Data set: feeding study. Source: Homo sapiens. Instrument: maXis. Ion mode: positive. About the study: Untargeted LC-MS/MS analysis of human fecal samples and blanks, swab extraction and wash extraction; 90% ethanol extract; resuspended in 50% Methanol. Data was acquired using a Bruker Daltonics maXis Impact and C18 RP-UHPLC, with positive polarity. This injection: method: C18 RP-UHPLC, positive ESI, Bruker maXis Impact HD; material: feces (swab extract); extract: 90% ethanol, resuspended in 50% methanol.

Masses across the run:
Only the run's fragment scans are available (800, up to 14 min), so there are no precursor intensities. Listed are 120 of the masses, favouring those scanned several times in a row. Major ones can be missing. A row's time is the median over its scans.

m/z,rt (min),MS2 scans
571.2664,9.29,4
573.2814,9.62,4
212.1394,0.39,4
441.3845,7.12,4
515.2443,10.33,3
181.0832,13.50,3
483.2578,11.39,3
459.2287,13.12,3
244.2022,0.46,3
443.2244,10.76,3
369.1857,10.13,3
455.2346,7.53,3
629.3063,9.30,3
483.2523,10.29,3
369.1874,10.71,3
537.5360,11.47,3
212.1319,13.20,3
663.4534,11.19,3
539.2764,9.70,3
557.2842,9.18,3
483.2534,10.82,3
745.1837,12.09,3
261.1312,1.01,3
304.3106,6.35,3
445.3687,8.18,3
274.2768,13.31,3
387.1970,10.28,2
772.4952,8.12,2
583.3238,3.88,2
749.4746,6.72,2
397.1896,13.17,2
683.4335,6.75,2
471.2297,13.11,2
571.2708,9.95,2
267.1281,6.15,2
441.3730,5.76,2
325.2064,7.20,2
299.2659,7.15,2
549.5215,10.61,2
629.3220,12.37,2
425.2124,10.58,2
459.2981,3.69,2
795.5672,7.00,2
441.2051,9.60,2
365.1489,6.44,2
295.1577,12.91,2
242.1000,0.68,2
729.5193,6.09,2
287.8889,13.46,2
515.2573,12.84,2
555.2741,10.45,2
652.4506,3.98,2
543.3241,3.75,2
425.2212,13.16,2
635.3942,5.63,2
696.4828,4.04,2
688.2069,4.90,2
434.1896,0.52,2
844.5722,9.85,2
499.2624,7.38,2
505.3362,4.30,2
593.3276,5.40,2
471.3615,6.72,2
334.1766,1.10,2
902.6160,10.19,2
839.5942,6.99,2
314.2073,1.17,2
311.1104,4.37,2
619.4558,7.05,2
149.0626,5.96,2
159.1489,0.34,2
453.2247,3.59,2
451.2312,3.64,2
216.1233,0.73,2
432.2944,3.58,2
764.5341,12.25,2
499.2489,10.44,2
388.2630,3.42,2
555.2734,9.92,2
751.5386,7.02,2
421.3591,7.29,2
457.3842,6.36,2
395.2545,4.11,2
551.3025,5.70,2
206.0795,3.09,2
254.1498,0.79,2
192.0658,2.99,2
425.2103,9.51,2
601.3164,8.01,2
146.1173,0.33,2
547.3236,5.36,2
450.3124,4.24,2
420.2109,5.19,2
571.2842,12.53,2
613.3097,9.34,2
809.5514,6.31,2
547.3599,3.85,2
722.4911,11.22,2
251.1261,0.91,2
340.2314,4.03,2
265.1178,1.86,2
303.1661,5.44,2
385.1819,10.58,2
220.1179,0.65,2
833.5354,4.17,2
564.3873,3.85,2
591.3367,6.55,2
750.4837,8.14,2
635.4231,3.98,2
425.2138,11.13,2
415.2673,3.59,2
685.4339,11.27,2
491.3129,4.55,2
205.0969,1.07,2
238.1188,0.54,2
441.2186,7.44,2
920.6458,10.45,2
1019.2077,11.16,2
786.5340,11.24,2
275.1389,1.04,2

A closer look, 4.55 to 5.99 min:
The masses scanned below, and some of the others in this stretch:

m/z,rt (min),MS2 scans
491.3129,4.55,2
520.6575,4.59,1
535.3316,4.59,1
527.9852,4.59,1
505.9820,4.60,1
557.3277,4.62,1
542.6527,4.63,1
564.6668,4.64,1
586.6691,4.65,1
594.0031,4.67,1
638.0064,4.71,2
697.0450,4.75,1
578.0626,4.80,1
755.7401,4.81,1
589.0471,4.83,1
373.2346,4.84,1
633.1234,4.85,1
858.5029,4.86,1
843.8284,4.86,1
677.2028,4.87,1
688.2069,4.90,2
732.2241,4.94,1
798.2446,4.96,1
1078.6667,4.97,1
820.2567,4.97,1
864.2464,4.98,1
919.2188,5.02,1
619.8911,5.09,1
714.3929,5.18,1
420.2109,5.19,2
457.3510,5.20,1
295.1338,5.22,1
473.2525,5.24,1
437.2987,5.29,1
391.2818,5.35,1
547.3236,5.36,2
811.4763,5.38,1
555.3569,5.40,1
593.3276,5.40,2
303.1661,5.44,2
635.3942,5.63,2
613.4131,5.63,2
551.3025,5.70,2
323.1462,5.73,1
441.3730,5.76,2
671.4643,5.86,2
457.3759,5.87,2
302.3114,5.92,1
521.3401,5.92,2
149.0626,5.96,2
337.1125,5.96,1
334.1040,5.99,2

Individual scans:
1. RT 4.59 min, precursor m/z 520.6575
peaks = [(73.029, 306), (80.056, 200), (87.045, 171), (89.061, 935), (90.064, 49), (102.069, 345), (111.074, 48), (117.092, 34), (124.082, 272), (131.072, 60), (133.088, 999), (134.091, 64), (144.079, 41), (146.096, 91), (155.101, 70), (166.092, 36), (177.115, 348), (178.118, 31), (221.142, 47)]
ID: By mass alone: 89.061 C4H9O2+, 87.045 C4H7O2+, 73.029 C3H5O2+.

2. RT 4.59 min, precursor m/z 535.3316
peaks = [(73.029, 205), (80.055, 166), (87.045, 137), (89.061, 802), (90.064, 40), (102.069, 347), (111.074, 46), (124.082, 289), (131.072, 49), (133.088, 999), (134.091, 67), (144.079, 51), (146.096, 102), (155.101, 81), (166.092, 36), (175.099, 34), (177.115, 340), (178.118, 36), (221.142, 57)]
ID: By mass alone: 89.061 C4H9O2+, 87.045 C4H7O2+, 73.029 C3H5O2+.

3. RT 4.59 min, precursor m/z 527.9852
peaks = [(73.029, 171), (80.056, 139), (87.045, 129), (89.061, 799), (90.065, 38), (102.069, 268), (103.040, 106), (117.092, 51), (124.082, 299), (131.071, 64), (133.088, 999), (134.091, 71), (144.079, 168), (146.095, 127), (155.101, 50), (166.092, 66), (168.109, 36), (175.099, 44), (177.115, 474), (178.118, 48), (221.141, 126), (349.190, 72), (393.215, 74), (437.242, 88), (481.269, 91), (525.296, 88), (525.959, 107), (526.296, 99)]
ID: By mass alone: 117.092 C6H13O2+, 89.061 C4H9O2+, 87.045 C4H7O2+, 73.029 C3H5O2+.

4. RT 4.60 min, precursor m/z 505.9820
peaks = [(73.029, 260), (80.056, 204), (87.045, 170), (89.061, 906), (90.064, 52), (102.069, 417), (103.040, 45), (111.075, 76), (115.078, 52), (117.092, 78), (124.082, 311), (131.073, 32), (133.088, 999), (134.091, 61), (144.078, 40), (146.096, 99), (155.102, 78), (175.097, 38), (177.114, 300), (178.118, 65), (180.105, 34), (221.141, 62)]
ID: By mass alone: 117.092 C6H13O2+, 89.061 C4H9O2+, 87.045 C4H7O2+, 73.029 C3H5O2+.

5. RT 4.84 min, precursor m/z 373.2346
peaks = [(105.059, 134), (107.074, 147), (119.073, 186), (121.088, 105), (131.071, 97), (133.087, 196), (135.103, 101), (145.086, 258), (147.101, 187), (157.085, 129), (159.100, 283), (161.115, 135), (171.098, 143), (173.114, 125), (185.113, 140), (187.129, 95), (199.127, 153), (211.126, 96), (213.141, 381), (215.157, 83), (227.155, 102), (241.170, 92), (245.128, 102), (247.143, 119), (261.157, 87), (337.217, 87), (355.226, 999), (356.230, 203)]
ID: Best ion formula, uncertain: C21H34NaO4+. Estimated probability 0.66.
Peaks:
  355.226 C21H32NaO3+ loss of H2O
  185.113 C8H18NaO3+ loss of C13H16O
  171.098 C7H16NaO3+
  161.115 C8H17O3+
  159.100 C8H15O3+
  157.085 C8H13O3+
  147.101 C7H15O3+
  145.086 C7H13O3+
  135.103 C6H15O3+
  131.071 C6H11O3+

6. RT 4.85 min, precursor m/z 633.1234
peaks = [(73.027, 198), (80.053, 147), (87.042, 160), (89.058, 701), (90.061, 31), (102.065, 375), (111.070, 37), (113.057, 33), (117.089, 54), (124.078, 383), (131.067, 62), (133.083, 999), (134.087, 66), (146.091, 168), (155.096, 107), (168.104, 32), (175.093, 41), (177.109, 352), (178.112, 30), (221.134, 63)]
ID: By mass alone: 89.058 C4H9O2+, 87.042 C4H7O2+, 73.027 C3H5O2+.

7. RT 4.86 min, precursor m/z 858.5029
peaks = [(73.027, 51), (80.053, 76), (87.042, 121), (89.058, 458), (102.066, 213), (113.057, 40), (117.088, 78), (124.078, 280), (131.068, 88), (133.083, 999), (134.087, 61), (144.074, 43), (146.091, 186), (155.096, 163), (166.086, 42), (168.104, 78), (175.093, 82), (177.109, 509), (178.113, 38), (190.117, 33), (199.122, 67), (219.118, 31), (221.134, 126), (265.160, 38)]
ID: By mass alone: 89.058 C4H9O2+, 87.042 C4H7O2+, 73.027 C3H5O2+.

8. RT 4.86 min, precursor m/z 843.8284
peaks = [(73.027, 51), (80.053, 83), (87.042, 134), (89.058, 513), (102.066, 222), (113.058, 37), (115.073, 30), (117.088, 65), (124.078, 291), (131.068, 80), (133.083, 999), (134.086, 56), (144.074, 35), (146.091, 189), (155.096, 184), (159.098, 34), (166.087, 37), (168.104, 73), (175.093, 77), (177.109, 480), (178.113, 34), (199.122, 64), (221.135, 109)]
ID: By mass alone: 89.058 C4H9O2+, 87.042 C4H7O2+, 73.027 C3H5O2+.

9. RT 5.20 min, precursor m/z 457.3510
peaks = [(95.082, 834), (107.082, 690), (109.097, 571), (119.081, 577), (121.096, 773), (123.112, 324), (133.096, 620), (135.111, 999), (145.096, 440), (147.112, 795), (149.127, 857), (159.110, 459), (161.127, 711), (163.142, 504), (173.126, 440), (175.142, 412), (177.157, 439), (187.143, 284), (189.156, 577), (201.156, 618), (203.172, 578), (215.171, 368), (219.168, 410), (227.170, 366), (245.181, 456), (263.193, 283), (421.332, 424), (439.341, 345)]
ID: Mass differences fit H2O to 439.341. By mass alone: 135.111 C5H15N2O2+, 133.096 C5H13N2O2+.

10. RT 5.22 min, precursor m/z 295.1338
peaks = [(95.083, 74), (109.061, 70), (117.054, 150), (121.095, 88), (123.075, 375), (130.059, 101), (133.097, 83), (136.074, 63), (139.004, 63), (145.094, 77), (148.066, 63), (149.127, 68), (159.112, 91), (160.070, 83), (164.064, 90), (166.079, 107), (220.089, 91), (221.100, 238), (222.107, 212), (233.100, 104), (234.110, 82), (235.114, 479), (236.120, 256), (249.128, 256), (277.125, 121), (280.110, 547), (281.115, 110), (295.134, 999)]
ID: Mass differences fit CH2O2 to 249.128, C2H4O2 to 235.114. By mass alone: 149.127 C6H17N2O2+, 121.095 C4H13N2O2+, 117.054 C5H9O3+.

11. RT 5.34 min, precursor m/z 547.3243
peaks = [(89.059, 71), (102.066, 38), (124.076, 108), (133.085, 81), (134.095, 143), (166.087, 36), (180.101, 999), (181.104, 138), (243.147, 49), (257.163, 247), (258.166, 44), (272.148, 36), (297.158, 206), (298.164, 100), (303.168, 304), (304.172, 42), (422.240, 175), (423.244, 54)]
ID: Best ion formula, uncertain: C32H43N4O4+. Estimated probability 0.58.
Peaks:
  422.240 C25H32N3O3+ loss of C7H11NO
  303.168 C17H23N2O3+
  257.163 C16H21N2O+
  243.147 C15H19N2O+
  180.101 C10H14NO2+
  134.095 C9H12N+
  124.076 C7H10NO+

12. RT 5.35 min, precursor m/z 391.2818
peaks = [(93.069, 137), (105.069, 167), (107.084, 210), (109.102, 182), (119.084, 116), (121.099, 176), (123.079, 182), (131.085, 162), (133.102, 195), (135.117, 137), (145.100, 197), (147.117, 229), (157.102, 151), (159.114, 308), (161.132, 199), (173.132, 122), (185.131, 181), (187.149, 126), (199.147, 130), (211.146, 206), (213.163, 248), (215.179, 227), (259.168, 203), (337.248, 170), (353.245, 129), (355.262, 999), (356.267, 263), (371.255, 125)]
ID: C24H39O4+; most likely C24H40O5 as [M+H-H2O]+. No structure assigned. Estimated probability 0.94. Likely class: Steroids and steroid derivatives.
Candidates, with the chance of each:
  3alpha,12alpha-Dihydroxy-5beta-chol-8-en-24-oic Acid, CC(CCC(=O)O)C1CCC2C3=C(CC(O)C21C)C1(C)CCC(O)CC1CC3 as [M+H]+, p=0.16
  cholic acid, CC(CCC(=O)O)C1CCC2C3C(O)CC4CC(O)CCC4(C)C3CC(O)C12C as [M+H-H2O]+, p=0.10
  avicholic acid, CC(CCC(=O)O)C1C(O)CC2C3C(O)CC4CC(O)CCC4(C)C3CCC21C as [M+H-H2O]+, p=0.03
  none of these, p=0.71
Peaks:
  355.262 C24H35O2+ loss of 2 H2O
  259.168 C17H23O2+ loss of C7H16O2
  215.179 C16H23+ loss of C8H16O4
  213.163 C16H21+ loss of C8H18O4
  211.146 C16H19+
  199.147 C15H19+ loss of C9H20O4
  187.149 C14H19+
  185.131 C14H17+
  173.132 C13H17+
  161.132 C12H17+
  157.102 C12H13+
  147.117 C11H15+
  145.100 C11H13+
  135.117 C10H15+
  133.102 C10H13+
  131.085 C10H11+
  121.099 C9H13+
  119.084 C9H11+
  109.102 C8H13+
  107.084 C8H11+
  105.069 C8H9+
  93.069 C7H9+

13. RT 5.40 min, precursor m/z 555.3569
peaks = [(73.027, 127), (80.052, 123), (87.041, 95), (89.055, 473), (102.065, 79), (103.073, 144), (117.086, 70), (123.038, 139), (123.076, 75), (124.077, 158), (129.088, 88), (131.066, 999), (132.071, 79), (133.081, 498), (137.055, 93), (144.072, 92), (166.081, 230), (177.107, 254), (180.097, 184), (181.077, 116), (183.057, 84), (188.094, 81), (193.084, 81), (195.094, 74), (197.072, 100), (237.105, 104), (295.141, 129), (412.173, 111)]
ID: By mass alone: 124.077 C7H10NO+, 73.027 C3H5O2+.

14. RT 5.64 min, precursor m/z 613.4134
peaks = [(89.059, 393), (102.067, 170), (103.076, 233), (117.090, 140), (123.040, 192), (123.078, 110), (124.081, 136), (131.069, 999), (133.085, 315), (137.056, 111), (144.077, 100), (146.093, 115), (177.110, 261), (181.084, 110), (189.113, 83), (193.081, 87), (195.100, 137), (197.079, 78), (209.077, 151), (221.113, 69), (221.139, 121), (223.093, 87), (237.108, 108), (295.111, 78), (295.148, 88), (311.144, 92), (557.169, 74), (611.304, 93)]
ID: By mass alone: 89.059 C4H9O2+.

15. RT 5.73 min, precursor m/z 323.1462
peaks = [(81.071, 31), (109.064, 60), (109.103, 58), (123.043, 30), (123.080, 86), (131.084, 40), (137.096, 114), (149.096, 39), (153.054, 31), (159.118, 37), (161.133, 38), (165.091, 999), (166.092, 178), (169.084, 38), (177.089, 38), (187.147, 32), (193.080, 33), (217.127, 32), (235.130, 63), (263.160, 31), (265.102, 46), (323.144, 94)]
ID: Best ion formula, uncertain: C15H24NaO6+. This spectrum alone may not be enough to confirm it. Estimated probability 0.54.
Peaks:
  323.144 C15H24NaO6+ precursor
  265.102 C12H18NaO5+ loss of C3H6O
  165.091 C10H13O2+ loss of C5H11NaO4
  137.096 C9H13O+ loss of C6H11NaO5
  109.064 C7H9O+

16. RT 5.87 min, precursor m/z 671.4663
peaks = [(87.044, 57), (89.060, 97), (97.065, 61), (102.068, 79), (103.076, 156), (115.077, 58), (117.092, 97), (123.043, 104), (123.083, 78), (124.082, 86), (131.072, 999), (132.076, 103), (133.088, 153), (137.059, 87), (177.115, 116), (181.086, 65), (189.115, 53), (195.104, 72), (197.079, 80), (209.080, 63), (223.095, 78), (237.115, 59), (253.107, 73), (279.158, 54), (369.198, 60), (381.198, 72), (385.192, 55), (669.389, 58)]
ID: By mass alone: 89.060 C4H9O2+, 87.044 C4H7O2+.

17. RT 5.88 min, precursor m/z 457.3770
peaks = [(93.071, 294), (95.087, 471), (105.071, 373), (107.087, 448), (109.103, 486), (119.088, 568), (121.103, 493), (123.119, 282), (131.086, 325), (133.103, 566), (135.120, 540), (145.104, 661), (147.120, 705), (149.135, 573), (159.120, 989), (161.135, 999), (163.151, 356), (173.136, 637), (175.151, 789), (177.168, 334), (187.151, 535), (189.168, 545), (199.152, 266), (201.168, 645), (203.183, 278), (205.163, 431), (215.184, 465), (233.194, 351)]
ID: By mass alone: 93.071 C7H9+.

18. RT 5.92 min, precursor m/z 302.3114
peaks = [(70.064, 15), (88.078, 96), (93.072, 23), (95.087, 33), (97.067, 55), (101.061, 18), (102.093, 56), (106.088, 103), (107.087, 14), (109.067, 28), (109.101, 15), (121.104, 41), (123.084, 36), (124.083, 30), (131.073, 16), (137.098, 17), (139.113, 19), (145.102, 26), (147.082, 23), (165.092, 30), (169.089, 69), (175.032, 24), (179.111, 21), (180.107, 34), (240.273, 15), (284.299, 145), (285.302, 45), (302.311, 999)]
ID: Mass differences fit H2O to 284.299. By mass alone: 102.093 C5H12NO+, 101.061 C5H9O2+, 95.087 C7H11+, 70.064 C4H8N+.

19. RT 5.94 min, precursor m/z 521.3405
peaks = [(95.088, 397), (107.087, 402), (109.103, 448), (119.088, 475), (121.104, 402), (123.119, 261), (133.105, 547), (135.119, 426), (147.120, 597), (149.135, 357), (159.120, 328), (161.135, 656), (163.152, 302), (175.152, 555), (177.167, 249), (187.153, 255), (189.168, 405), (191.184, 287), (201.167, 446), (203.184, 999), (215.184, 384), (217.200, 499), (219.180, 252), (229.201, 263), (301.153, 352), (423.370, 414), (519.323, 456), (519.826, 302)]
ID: Best ion formula, uncertain: C30H50O5P+. A better scan would help confirm this. Some main peaks are unassigned, so the spectrum may be mixed.

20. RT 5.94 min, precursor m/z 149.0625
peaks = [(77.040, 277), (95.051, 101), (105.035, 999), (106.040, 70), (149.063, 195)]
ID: Formula candidates: C6H13O2S+ 0.43.

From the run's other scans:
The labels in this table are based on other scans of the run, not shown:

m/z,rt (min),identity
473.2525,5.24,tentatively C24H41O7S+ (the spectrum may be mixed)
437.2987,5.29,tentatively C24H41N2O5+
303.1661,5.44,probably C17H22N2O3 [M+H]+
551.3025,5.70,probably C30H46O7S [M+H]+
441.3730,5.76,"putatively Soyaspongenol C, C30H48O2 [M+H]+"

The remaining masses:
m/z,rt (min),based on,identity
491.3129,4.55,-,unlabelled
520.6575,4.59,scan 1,unlabelled
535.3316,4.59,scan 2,unlabelled
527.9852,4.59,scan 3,unlabelled
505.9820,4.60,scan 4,unlabelled
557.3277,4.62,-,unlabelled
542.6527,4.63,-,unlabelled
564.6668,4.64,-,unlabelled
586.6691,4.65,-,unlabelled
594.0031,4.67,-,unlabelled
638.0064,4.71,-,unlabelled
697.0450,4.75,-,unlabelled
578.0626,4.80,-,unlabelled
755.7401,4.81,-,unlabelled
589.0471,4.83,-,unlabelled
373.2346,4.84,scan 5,tentatively C21H34NaO4+
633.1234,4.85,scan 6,unlabelled
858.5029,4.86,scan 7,unlabelled
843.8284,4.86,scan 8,unlabelled
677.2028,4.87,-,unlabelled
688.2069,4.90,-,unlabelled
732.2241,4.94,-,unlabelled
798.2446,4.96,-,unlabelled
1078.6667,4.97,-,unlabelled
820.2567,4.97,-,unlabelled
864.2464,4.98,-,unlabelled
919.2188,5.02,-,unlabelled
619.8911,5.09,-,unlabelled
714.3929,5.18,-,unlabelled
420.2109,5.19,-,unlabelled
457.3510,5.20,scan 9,unlabelled
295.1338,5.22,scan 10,unlabelled
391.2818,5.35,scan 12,probably C24H40O5 [M+H-H2O]+
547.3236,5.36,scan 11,tentatively C32H43N4O4+
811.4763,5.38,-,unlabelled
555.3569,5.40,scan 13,unlabelled
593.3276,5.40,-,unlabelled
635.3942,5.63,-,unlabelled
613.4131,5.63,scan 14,unlabelled
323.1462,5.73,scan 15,tentatively C15H24NaO6+
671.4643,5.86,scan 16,unlabelled
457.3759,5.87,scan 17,unlabelled
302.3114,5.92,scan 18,unlabelled
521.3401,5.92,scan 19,tentatively C30H50O5P+ (the spectrum may be mixed)
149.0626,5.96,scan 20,unlabelled
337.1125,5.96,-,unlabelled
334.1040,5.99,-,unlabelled